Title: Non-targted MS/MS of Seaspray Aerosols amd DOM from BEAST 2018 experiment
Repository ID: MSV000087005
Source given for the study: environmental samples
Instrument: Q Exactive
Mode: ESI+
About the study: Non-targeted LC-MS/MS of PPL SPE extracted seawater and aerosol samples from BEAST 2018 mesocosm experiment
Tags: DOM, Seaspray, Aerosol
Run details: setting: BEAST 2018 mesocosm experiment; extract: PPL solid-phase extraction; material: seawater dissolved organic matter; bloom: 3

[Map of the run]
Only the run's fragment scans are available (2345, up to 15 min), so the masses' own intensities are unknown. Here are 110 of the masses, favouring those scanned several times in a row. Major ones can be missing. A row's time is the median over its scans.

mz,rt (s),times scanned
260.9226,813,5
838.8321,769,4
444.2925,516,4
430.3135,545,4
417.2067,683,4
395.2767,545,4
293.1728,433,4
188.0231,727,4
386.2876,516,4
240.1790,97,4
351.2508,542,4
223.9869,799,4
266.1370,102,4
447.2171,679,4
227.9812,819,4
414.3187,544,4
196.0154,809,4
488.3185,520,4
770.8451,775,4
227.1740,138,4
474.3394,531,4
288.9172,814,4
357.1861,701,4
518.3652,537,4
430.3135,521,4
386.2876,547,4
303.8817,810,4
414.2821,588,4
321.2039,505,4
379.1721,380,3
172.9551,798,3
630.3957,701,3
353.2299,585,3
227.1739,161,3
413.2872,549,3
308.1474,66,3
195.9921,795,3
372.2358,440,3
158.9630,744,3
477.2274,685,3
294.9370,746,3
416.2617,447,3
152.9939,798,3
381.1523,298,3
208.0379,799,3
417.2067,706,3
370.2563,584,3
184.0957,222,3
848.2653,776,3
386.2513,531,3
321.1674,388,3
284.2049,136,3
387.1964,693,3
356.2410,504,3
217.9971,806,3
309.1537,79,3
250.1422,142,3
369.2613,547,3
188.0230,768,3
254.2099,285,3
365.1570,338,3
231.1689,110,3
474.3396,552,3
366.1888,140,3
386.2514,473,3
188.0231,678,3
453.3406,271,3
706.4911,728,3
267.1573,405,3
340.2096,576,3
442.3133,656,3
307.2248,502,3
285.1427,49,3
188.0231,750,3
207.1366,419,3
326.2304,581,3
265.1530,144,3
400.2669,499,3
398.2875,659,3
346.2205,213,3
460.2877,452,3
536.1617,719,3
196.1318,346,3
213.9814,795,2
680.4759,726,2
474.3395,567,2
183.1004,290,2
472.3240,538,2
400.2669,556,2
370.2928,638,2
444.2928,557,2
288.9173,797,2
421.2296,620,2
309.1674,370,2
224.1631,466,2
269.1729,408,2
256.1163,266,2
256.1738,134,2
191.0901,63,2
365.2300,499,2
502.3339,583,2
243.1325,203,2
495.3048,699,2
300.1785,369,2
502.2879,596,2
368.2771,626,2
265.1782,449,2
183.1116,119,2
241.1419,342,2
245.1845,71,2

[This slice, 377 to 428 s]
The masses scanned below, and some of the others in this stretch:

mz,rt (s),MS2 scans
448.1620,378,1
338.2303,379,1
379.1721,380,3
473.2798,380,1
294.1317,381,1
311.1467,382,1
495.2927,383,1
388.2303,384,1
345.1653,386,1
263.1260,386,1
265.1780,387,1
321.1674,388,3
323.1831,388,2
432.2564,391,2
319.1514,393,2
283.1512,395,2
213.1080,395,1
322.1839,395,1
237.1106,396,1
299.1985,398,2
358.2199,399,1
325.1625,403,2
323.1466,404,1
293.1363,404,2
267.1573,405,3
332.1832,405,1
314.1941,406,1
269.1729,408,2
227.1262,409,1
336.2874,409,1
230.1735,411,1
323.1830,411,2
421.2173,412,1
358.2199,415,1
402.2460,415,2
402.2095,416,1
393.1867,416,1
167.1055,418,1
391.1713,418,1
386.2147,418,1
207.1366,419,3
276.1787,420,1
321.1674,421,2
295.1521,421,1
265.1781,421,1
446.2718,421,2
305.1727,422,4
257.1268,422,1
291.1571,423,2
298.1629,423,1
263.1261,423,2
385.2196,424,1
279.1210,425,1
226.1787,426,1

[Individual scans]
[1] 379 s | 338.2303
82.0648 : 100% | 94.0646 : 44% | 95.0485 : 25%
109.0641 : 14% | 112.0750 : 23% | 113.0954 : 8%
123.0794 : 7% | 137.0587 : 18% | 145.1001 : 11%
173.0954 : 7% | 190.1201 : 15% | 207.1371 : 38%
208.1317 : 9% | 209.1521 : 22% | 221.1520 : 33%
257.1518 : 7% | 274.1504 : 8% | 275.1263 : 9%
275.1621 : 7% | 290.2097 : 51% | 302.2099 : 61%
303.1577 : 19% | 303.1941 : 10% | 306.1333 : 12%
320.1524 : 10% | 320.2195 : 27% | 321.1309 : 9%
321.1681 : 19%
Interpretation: C19H32NO4+; most likely C19H31NO4 as [M+H]+. No structure assigned. (p = 0.83).
Peaks: 320.2195 C19H30NO3+; 303.1941 C19H27O3+; 302.2099 C19H28NO2+; 290.2097 C18H28NO2+; 275.1621 C17H23O3+; 257.1518 C17H21O2+; 221.1520 C14H21O2+; 209.1521 C13H21O2+; 208.1317 C12H18NO2+; 207.1371 C13H19O2+; 173.0954 C12H13O+; 145.1001 C11H13+; 137.0587 C8H9O2+; 123.0794 C8H11O+; 113.0954 C7H13O+; 112.0750 C6H10NO+; 109.0641 C7H9O+; 95.0485 C6H7O+; 94.0646 C6H8N+; 82.0648 C5H8N+

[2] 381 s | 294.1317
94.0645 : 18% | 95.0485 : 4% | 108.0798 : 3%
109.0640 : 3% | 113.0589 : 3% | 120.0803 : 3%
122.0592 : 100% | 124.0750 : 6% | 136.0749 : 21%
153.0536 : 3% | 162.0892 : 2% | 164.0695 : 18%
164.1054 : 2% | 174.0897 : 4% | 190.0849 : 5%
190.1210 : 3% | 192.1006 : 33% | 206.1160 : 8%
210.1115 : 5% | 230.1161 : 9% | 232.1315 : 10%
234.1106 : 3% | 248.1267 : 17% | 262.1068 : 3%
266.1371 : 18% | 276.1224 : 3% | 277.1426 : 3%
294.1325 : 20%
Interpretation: Composition C15H20NO5+; not identified further. (p = 1.00).
Peaks: 294.1325 C15H20NO5+ (precursor); 266.1371 C14H20NO4+; 248.1267 C14H18NO3+; 232.1315 C14H18NO2+; 230.1161 C14H16NO2+; 210.1115 C11H16NO3+; 206.1160 C12H16NO2+; 192.1006 C11H14NO2+; 190.0849 C11H12NO2+; 164.0695 C9H10NO2+; 136.0749 C8H10NO+; 124.0750 C7H10NO+; 122.0592 C7H8NO+; 94.0645 C6H8N+

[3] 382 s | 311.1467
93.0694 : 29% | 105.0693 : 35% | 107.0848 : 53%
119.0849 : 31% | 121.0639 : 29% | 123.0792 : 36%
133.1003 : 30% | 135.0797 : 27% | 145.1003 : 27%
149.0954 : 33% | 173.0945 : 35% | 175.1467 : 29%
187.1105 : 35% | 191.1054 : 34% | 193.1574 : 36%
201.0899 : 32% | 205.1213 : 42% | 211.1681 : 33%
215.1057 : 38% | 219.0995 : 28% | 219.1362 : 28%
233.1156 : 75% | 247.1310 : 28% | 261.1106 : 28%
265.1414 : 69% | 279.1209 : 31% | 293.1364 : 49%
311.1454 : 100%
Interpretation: C16H23O6+; most likely C16H22O6 as [M+H]+. No structure assigned. (p = 0.93).
Peaks: 311.1454 C16H23O6+ (precursor); 293.1364 C16H21O5+; 279.1209 C15H19O5+; 265.1414 C15H21O4+; 261.1106 C15H17O4+; 247.1310 C15H19O3+; 233.1156 C14H17O3+; 219.1362 C14H19O2+; 219.0995 C13H15O3+; 215.1057 C14H15O2+; 211.1681 C13H23O2+; 205.1213 C13H17O2+; 201.0899 C13H13O2+; 193.1574 C13H21O+; 191.1054 C12H15O2+; 187.1105 C13H15O+; 175.1467 C13H19+; 173.0945 C12H13O+; 149.0954 C10H13O+; 145.1003 C11H13+; 135.0797 C9H11O+; 133.1003 C10H13+; 123.0792 C8H11O+; 121.0639 C8H9O+; 119.0849 C9H11+; 107.0848 C8H11+; 105.0693 C8H9+; 93.0694 C7H9+

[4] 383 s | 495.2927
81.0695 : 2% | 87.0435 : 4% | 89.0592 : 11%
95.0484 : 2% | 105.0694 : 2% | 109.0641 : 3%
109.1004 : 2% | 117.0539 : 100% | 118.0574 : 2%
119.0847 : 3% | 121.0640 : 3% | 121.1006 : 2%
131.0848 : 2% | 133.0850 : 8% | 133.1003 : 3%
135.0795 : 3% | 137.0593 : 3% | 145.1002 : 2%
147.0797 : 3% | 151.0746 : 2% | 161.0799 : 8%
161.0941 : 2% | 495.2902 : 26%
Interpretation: Best ion formula, uncertain: C28H39N4O4+. This spectrum alone may not be enough to confirm it. (p = 0.61).
Peaks: 495.2902 C28H39N4O4+ (precursor); 161.0799 C7H13O4+; 117.0539 C5H9O3+

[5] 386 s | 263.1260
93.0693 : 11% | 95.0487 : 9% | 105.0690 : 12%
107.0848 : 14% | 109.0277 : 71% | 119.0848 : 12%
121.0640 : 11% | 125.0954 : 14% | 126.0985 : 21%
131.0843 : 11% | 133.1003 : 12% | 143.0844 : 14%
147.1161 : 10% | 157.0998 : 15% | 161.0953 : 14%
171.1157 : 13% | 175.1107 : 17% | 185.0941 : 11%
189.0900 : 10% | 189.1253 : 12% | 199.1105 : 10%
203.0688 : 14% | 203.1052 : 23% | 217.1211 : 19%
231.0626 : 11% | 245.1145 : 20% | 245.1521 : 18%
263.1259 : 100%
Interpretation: C15H19O4+; most likely C15H18O4 as [M+H]+. No structure assigned. (p = 0.84).
Peaks: 263.1259 C15H19O4+ (precursor); 217.1211 C14H17O2+; 203.1052 C13H15O2+; 203.0688 C12H11O3+; 199.1105 C14H15O+; 189.1253 C13H17O+; 189.0900 C12H13O2+; 185.0941 C13H13O+; 175.1107 C12H15O+; 171.1157 C13H15+; 161.0953 C11H13O+; 157.0998 C12H13+; 147.1161 C11H15+; 143.0844 C11H11+; 133.1003 C10H13+; 131.0843 C10H11+; 125.0954 C8H13O+; 121.0640 C8H9O+; 119.0848 C9H11+; 109.0277 C6H5O2+; 107.0848 C8H11+; 105.0690 C8H9+; 95.0487 C6H7O+; 93.0693 C7H9+

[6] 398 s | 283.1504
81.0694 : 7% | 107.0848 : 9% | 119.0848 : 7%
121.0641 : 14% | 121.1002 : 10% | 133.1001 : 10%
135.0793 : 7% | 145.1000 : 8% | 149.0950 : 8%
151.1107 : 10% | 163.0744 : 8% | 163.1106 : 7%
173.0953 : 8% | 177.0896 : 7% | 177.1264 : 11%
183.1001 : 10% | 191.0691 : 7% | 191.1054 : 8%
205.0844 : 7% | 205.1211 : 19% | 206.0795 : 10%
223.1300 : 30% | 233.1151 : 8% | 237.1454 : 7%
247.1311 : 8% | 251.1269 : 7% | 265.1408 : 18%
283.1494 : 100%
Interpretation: Precursor loses H2O to 265.1408, CH2O2 to 237.1454, C2H4O2 to 223.1300. Low-mass fragments fit 145.1000 C11H13+, 133.1001 C10H13+, 121.1002 C9H13+, 119.0848 C9H11+, 107.0848 C8H11+, 81.0694 C6H9+.

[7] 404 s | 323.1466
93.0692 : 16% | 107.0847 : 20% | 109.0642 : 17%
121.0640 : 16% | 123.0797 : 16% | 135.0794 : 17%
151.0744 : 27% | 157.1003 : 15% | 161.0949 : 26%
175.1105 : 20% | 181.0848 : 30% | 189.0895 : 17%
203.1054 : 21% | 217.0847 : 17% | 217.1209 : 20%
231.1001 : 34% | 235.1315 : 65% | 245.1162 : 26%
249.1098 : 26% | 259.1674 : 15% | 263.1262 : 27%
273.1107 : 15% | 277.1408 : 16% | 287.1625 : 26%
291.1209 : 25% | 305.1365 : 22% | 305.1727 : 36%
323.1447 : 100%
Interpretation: Precursor loses H2O to 305.1365, CH4O to 291.1209, C2H4O2 to 263.1262, C6H10O5 to 161.0949. Low-mass fragments fit 157.1003 C12H13+, 151.0744 C9H11O2+, 135.0794 C9H11O+, 123.0797 C8H11O+, 121.0640 C8H9O+, 109.0642 C7H9O+, 107.0847 C8H11+, 93.0692 C7H9+.

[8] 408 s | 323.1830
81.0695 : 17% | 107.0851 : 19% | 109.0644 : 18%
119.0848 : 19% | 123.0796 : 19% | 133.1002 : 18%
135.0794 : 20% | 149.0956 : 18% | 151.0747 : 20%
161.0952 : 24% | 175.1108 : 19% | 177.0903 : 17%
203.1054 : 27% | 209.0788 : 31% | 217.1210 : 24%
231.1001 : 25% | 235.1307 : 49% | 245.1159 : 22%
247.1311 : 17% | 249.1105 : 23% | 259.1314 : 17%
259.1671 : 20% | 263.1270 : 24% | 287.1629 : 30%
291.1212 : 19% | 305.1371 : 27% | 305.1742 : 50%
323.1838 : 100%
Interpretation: Composition C18H27O5+; not identified further. (p = 0.98).
Peaks: 323.1838 C18H27O5+ (precursor); 287.1629 C18H23O3+; 263.1270 C15H19O4+; 259.1671 C17H23O2+; 259.1314 C16H19O3+; 249.1105 C14H17O4+; 247.1311 C15H19O3+; 245.1159 C15H17O3+; 235.1307 C14H19O3+; 217.1210 C14H17O2+; 209.0788 C11H13O4+; 203.1054 C13H15O2+; 177.0903 C11H13O2+; 175.1108 C12H15O+; 161.0952 C11H13O+; 151.0747 C9H11O2+; 149.0956 C10H13O+; 135.0794 C9H11O+; 133.1002 C10H13+; 123.0796 C8H11O+; 119.0848 C9H11+; 109.0644 C7H9O+; 107.0851 C8H11+; 81.0695 C6H9+
Possible structures for C18H26O5 [M+H]+ (probability): CC=CCC1C(=O)OC2OC3(C)CCC4C(C)CCC1C24OO3, p=12%; none of these, p=88%

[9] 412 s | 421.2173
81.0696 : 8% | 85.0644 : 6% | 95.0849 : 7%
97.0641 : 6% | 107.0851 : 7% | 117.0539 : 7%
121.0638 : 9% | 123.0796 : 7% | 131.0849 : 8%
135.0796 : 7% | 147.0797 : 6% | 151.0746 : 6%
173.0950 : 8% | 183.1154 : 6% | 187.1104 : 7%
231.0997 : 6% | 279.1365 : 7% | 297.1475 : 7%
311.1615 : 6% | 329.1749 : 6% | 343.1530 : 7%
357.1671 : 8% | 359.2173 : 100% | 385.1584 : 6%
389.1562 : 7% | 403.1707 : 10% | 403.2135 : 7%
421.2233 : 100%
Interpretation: Low-mass fragments fit 151.0746 C9H11O2+, 135.0796 C9H11O+, 131.0849 C10H11+, 123.0796 C8H11O+, 121.0638 C8H9O+, 117.0539 C5H9O3+, 107.0851 C8H11+, 97.0641 C6H9O+, 95.0849 C7H11+, 85.0644 C5H9O+, 81.0696 C6H9+. Candidate ion formulas, none certain: C21H34NaO7+, score 0.16.

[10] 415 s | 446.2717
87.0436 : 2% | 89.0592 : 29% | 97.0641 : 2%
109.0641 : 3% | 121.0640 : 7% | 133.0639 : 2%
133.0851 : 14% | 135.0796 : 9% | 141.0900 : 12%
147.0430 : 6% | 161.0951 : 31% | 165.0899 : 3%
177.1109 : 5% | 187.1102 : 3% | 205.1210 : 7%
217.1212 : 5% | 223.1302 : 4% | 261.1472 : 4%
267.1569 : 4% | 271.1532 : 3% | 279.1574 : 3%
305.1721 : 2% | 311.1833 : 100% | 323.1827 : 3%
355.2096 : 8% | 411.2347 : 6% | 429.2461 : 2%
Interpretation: C22H40NO8+; most likely C22H36O8 as [M+NH4]+. No structure assigned. (p = 0.98).
Peaks: 411.2347 C22H35O7+; 355.2096 C19H31O6+; 311.1833 C17H27O5+; 267.1569 C15H23O4+; 217.1212 C14H17O2+; 205.1210 C13H17O2+; 177.1109 C8H17O4+; 161.0951 C11H13O+; 147.0430 C9H7O2+; 141.0900 C8H13O2+; 135.0796 C9H11O+; 133.0851 C6H13O3+; 121.0640 C8H9O+; 89.0592 C4H9O2+

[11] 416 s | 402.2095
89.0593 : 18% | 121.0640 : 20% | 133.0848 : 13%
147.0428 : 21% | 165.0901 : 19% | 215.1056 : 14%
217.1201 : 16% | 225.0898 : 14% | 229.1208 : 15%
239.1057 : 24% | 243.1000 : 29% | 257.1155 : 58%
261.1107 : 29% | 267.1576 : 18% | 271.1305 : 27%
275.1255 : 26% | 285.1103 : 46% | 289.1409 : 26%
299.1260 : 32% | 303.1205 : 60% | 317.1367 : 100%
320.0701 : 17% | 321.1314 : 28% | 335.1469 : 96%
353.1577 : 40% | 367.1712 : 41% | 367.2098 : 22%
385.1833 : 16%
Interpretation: C19H32NO8+; most likely C19H28O8 as [M+NH4]+. No structure assigned. (p = 0.99).
Peaks: 385.1833 C19H29O8+; 353.1577 C18H25O7+; 335.1469 C18H23O6+; 321.1314 C17H21O6+; 317.1367 C18H21O5+; 303.1205 C17H19O5+; 299.1260 C18H19O4+; 289.1409 C17H21O4+; 285.1103 C17H17O4+; 275.1255 C16H19O4+; 271.1305 C17H19O3+; 267.1576 C15H23O4+; 257.1155 C16H17O3+; 239.1057 C16H15O2+; 217.1201 C14H17O2+; 215.1056 C14H15O2+; 165.0901 C10H13O2+; 147.0428 C9H7O2+; 133.0848 C6H13O3+; 121.0640 C8H9O+; 89.0593 C4H9O2+

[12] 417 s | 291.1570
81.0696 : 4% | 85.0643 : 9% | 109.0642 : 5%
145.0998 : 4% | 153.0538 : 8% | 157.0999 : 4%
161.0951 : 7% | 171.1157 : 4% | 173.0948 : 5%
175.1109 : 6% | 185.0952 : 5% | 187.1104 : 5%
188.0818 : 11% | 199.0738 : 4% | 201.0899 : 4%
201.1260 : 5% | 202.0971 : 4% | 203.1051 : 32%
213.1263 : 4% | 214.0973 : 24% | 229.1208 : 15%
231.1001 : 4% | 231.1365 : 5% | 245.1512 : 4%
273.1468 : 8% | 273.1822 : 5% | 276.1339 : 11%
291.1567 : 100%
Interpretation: Composition C17H23O4+; not identified further. (p = 0.99).
Peaks: 291.1567 C17H23O4+ (precursor); 276.1339 C16H20O4+•; 273.1468 C17H21O3+; 245.1512 C16H21O2+; 231.1365 C15H19O2+; 231.1001 C14H15O3+; 229.1208 C15H17O2+; 214.0973 C14H14O2+•; 213.1263 C15H17O+; 203.1051 C13H15O2+; 202.0971 C13H14O2+•; 201.1260 C14H17O+; 201.0899 C13H13O2+; 188.0818 C12H12O2+•; 187.1104 C13H15O+; 185.0952 C13H13O+; 175.1109 C12H15O+; 173.0948 C12H13O+; 171.1157 C13H15+; 161.0951 C11H13O+; 157.0999 C12H13+; 153.0538 C8H9O3+; 145.0998 C11H13+; 109.0642 C7H9O+; 85.0643 C5H9O+; 81.0696 C6H9+

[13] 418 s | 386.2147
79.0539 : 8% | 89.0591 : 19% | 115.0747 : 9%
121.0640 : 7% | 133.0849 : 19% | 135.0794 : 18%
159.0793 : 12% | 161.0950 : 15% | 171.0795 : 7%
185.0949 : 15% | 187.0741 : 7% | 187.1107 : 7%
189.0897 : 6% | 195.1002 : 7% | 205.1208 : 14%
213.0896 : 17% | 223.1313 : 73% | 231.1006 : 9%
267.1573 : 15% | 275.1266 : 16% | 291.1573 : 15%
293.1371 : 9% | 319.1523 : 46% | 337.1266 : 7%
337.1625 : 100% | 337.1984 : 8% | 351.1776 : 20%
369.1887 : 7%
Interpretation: C19H32NO7+; most likely C19H28O7 as [M+NH4]+. No structure assigned. (p = 0.95).
Peaks: 369.1887 C19H29O7+; 351.1776 C19H27O6+; 337.1625 C18H25O6+; 319.1523 C18H23O5+; 293.1371 C16H21O5+; 291.1573 C17H23O4+; 275.1266 C16H19O4+; 267.1573 C15H23O4+; 223.1313 C13H19O3+; 205.1208 C13H17O2+; 195.1002 C11H15O3+; 189.0897 C12H13O2+; 187.1107 C13H15O+; 187.0741 C12H11O2+; 185.0949 C13H13O+; 171.0795 C12H11O+; 161.0950 C11H13O+; 159.0793 C11H11O+; 135.0794 C9H11O+; 133.0849 C6H13O3+; 121.0640 C8H9O+; 115.0747 C6H11O2+; 89.0591 C4H9O2+; 79.0539 C6H7+

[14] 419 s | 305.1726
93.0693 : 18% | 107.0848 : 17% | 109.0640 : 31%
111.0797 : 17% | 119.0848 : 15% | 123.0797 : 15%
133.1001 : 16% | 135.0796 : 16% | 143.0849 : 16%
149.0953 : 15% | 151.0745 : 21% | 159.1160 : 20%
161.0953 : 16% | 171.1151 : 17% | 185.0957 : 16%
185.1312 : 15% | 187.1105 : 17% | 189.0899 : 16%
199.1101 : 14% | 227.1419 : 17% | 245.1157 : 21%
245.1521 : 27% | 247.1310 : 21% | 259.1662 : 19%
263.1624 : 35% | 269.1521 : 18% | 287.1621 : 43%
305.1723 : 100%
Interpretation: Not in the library, but it fragments like parthenolide (C=C1C(=O)OC2C1CCC(C)=CCCC1(C)OC21) offset by +56.0262 = +C3H4O. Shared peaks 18, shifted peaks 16. Ion C18H25O4+, neutral C18H24O4. The link is tentative.
Peaks: 305.1723 C18H25O4+ (precursor); 287.1621 C18H23O3+; 269.1521 C18H21O2+; 247.1310 C15H19O3+; 245.1521 C16H21O2+; 245.1157 C15H17O3+; 227.1419 C16H19O+; 199.1101 C14H15O+; 189.0899 C12H13O2+; 187.1105 C13H15O+; 185.1312 C14H17+; 185.0957 C13H13O+; 171.1151 C13H15+; 161.0953 C11H13O+; 159.1160 C12H15+; 151.0745 C9H11O2+; 149.0953 C10H13O+; 143.0849 C11H11+; 135.0796 C9H11O+; 133.1001 C10H13+; 123.0797 C8H11O+; 119.0848 C9H11+; 109.0640 C7H9O+; 107.0848 C8H11+; 93.0693 C7H9+

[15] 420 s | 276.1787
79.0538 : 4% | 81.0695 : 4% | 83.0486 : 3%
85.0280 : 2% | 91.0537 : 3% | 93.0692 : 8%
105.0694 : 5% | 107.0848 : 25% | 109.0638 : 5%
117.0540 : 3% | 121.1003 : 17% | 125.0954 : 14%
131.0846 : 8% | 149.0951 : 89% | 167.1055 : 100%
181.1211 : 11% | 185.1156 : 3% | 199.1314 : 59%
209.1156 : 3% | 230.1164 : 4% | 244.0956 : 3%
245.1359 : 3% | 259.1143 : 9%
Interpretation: Composition C13H26NO5+; not identified further. (p = 1.00).
Peaks: 199.1314 C11H19O3+; 181.1211 C11H17O2+; 167.1055 C10H15O2+; 149.0951 C10H13O+; 131.0846 C10H11+; 125.0954 C8H13O+; 121.1003 C9H13+; 109.0638 C7H9O+; 107.0848 C8H11+; 105.0694 C8H9+; 93.0692 C7H9+; 79.0538 C6H7+

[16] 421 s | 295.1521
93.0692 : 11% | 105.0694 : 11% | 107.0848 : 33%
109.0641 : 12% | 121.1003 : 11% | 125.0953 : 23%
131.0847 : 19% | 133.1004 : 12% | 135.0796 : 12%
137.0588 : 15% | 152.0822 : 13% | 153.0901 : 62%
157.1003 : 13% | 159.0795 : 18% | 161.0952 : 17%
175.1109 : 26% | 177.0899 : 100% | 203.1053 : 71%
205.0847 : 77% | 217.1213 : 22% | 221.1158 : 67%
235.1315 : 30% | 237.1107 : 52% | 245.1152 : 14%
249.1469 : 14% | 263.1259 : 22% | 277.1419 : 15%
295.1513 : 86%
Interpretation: Composition C16H23O5+; not identified further. (p = 0.99).
Peaks: 295.1513 C16H23O5+ (precursor); 277.1419 C16H21O4+; 263.1259 C15H19O4+; 249.1469 C15H21O3+; 245.1152 C15H17O3+; 237.1107 C13H17O4+; 235.1315 C14H19O3+; 221.1158 C13H17O3+; 217.1213 C14H17O2+; 205.0847 C12H13O3+; 203.1053 C13H15O2+; 177.0899 C11H13O2+; 175.1109 C12H15O+; 161.0952 C11H13O+; 159.0795 C11H11O+; 157.1003 C12H13+; 153.0901 C9H13O2+; 152.0822 C9H12O2+•; 137.0588 C8H9O2+; 135.0796 C9H11O+; 133.1004 C10H13+; 131.0847 C10H11+; 125.0953 C8H13O+; 121.1003 C9H13+; 109.0641 C7H9O+; 107.0848 C8H11+; 105.0694 C8H9+; 93.0692 C7H9+

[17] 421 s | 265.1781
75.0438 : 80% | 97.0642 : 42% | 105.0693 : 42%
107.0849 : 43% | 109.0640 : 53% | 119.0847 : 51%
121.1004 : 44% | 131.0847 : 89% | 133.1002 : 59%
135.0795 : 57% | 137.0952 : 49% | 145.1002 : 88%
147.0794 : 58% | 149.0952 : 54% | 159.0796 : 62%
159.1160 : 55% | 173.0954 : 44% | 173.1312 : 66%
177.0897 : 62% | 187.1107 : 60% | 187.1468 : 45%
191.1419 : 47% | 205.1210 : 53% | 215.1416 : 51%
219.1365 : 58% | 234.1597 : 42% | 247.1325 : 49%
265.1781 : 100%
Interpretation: Composition C16H25O3+; not identified further. (p = 1.00).
Peaks: 265.1781 C16H25O3+ (precursor); 234.1597 C15H22O2+•; 219.1365 C14H19O2+; 215.1416 C15H19O+; 205.1210 C13H17O2+; 191.1419 C13H19O+; 187.1468 C14H19+; 187.1107 C13H15O+; 177.0897 C11H13O2+; 173.1312 C13H17+; 159.1160 C12H15+; 149.0952 C10H13O+; 147.0794 C10H11O+; 145.1002 C11H13+; 137.0952 C9H13O+; 135.0795 C9H11O+; 133.1002 C10H13+; 131.0847 C10H11+; 121.1004 C9H13+; 119.0847 C9H11+; 109.0640 C7H9O+; 107.0849 C8H11+; 105.0693 C8H9+; 97.0642 C6H9O+; 75.0438 C3H7O2+

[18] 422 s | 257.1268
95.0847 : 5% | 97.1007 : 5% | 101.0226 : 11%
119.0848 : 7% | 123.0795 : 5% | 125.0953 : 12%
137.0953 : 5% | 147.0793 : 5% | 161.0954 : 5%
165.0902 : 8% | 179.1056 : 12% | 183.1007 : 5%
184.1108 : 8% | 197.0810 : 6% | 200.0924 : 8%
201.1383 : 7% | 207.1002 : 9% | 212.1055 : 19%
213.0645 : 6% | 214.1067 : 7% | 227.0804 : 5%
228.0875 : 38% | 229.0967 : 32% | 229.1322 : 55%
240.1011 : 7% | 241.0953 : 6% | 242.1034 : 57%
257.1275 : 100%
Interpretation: Composition C15H17N2O2+; not identified further. (p = 1.00).
Peaks: 257.1275 C15H17N2O2+ (precursor); 242.1034 C14H14N2O2+•; 241.0953 C14H13N2O2+; 240.1011 C15H14NO2+; 229.1322 C14H17N2O+; 229.0967 C13H13N2O2+; 228.0875 C13H12N2O2+•; 227.0804 C13H11N2O2+; 213.0645 C12H9N2O2+; 212.1055 C14H14NO+; 201.1383 C13H17N2+; 200.0924 C12H12N2O+•; 184.1108 C13H14N+; 179.1056 C11H15O2+; 165.0902 C10H13O2+; 161.0954 C11H13O+; 147.0793 C10H11O+; 137.0953 C9H13O+; 125.0953 C8H13O+; 123.0795 C8H11O+; 119.0848 C9H11+; 97.1007 C7H13+; 95.0847 C7H11+

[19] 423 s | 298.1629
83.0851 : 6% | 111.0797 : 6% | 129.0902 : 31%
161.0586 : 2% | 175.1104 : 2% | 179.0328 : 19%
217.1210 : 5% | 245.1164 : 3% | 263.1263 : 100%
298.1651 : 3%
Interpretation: Composition C15H24NO5+; not identified further. (p = 1.00).
Peaks: 298.1651 C15H24NO5+ (precursor); 263.1263 C15H19O4+; 217.1210 C14H17O2+; 129.0902 C7H13O2+; 111.0797 C7H11O+; 83.0851 C6H11+

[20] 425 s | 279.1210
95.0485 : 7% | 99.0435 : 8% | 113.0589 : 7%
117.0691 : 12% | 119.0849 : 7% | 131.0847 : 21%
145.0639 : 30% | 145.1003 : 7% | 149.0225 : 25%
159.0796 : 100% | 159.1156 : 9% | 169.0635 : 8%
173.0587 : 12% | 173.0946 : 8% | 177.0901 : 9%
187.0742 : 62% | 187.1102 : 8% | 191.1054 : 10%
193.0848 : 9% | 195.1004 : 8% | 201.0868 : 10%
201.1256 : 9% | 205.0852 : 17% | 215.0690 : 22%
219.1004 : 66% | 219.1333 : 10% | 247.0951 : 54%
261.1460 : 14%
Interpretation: Composition C15H19O5+; not identified further. (p = 1.00).
Peaks: 247.0951 C14H15O4+; 219.1004 C13H15O3+; 215.0690 C13H11O3+; 205.0852 C12H13O3+; 201.1256 C14H17O+; 195.1004 C11H15O3+; 193.0848 C11H13O3+; 191.1054 C12H15O2+; 187.1102 C13H15O+; 187.0742 C12H11O2+; 177.0901 C11H13O2+; 173.0946 C12H13O+; 173.0587 C11H9O2+; 169.0635 C12H9O+; 159.1156 C12H15+; 159.0796 C11H11O+; 149.0225 C8H5O3+; 145.1003 C11H13+; 145.0639 C10H9O+; 131.0847 C10H11+; 119.0849 C9H11+; 117.0691 C9H9+; 113.0589 C6H9O2+; 99.0435 C5H7O2+; 95.0485 C6H7O+

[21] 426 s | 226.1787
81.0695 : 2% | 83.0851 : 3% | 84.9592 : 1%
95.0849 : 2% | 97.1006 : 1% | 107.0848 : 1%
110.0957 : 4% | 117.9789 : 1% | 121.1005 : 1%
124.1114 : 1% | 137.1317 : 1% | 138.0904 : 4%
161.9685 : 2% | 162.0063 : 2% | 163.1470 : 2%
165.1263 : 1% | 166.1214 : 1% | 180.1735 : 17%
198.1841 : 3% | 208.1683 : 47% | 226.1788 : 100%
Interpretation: Composition C13H24NO2+; not identified further. (p = 0.99).
Peaks: 226.1788 C13H24NO2+ (precursor); 208.1683 C13H22NO+; 198.1841 C12H24NO+; 180.1735 C12H22N+; 138.0904 C8H12NO+; 110.0957 C7H12N+; 95.0849 C7H11+; 83.0851 C6H11+; 81.0695 C6H9+

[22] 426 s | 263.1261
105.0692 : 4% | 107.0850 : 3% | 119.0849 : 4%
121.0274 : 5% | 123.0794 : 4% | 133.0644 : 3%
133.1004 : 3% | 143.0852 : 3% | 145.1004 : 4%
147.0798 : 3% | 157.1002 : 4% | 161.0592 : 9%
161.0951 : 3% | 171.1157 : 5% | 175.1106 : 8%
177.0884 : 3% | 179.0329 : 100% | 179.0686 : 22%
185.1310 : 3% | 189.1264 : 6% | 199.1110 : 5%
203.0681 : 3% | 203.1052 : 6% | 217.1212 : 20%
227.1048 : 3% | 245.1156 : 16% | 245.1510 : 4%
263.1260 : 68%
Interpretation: Composition C15H19O4+; not identified further. (p = 1.00).
Peaks: 263.1260 C15H19O4+ (precursor); 245.1156 C15H17O3+; 217.1212 C14H17O2+; 203.1052 C13H15O2+; 199.1110 C14H15O+; 189.1264 C13H17O+; 179.0686 C10H11O3+; 179.0329 C9H7O4+; 175.1106 C12H15O+; 171.1157 C13H15+; 161.0592 C10H9O2+; 157.1002 C12H13+; 123.0794 C8H11O+; 121.0274 C7H5O2+; 119.0849 C9H11+

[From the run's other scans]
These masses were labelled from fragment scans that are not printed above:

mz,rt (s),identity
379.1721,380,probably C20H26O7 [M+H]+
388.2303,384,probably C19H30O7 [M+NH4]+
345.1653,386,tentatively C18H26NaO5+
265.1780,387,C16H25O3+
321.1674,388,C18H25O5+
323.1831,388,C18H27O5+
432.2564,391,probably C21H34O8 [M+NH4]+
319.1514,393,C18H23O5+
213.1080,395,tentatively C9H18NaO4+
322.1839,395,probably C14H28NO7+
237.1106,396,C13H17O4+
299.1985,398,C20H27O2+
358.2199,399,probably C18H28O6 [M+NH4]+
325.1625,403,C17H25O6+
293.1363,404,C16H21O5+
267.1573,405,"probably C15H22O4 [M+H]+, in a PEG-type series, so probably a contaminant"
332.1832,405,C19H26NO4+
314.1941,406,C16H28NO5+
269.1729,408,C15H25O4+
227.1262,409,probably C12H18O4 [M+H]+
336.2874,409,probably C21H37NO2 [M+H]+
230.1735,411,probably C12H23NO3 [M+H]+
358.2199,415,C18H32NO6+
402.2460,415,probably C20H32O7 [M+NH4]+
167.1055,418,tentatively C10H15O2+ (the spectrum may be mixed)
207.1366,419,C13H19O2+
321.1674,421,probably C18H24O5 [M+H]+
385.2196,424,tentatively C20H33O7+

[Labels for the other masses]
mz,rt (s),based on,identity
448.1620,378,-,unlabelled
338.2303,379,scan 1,probably C19H31NO4 [M+H]+
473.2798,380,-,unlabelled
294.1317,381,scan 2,C15H20NO5+
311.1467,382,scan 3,probably C16H22O6 [M+H]+
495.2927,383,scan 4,tentatively C28H39N4O4+
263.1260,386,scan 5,probably C15H18O4 [M+H]+
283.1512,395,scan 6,unlabelled
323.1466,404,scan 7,unlabelled
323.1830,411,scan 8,C18H27O5+
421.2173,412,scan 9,unlabelled
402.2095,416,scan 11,probably C19H28O8 [M+NH4]+
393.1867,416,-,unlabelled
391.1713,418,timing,probably [M+Na]+ of the molecule that gives 386.2147 (C19H28O7)
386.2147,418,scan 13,probably C19H28O7 [M+NH4]+
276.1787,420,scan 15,C13H26NO5+
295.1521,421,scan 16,C16H23O5+
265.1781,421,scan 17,C16H25O3+
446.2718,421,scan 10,probably C22H36O8 [M+NH4]+
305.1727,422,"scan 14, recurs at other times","C18H25O4+ (perhaps background, or a peak's tail)"
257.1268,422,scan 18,C15H17N2O2+
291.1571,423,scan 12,C17H23O4+
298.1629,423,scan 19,C15H24NO5+
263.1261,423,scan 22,C15H19O4+
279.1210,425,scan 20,C15H19O5+
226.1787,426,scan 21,C13H24NO2+

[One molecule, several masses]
- At 418 s, 2 masses probably come from one molecule, C19H28O7: 386.2147 [M+NH4]+ and 391.1713 [M+Na]+.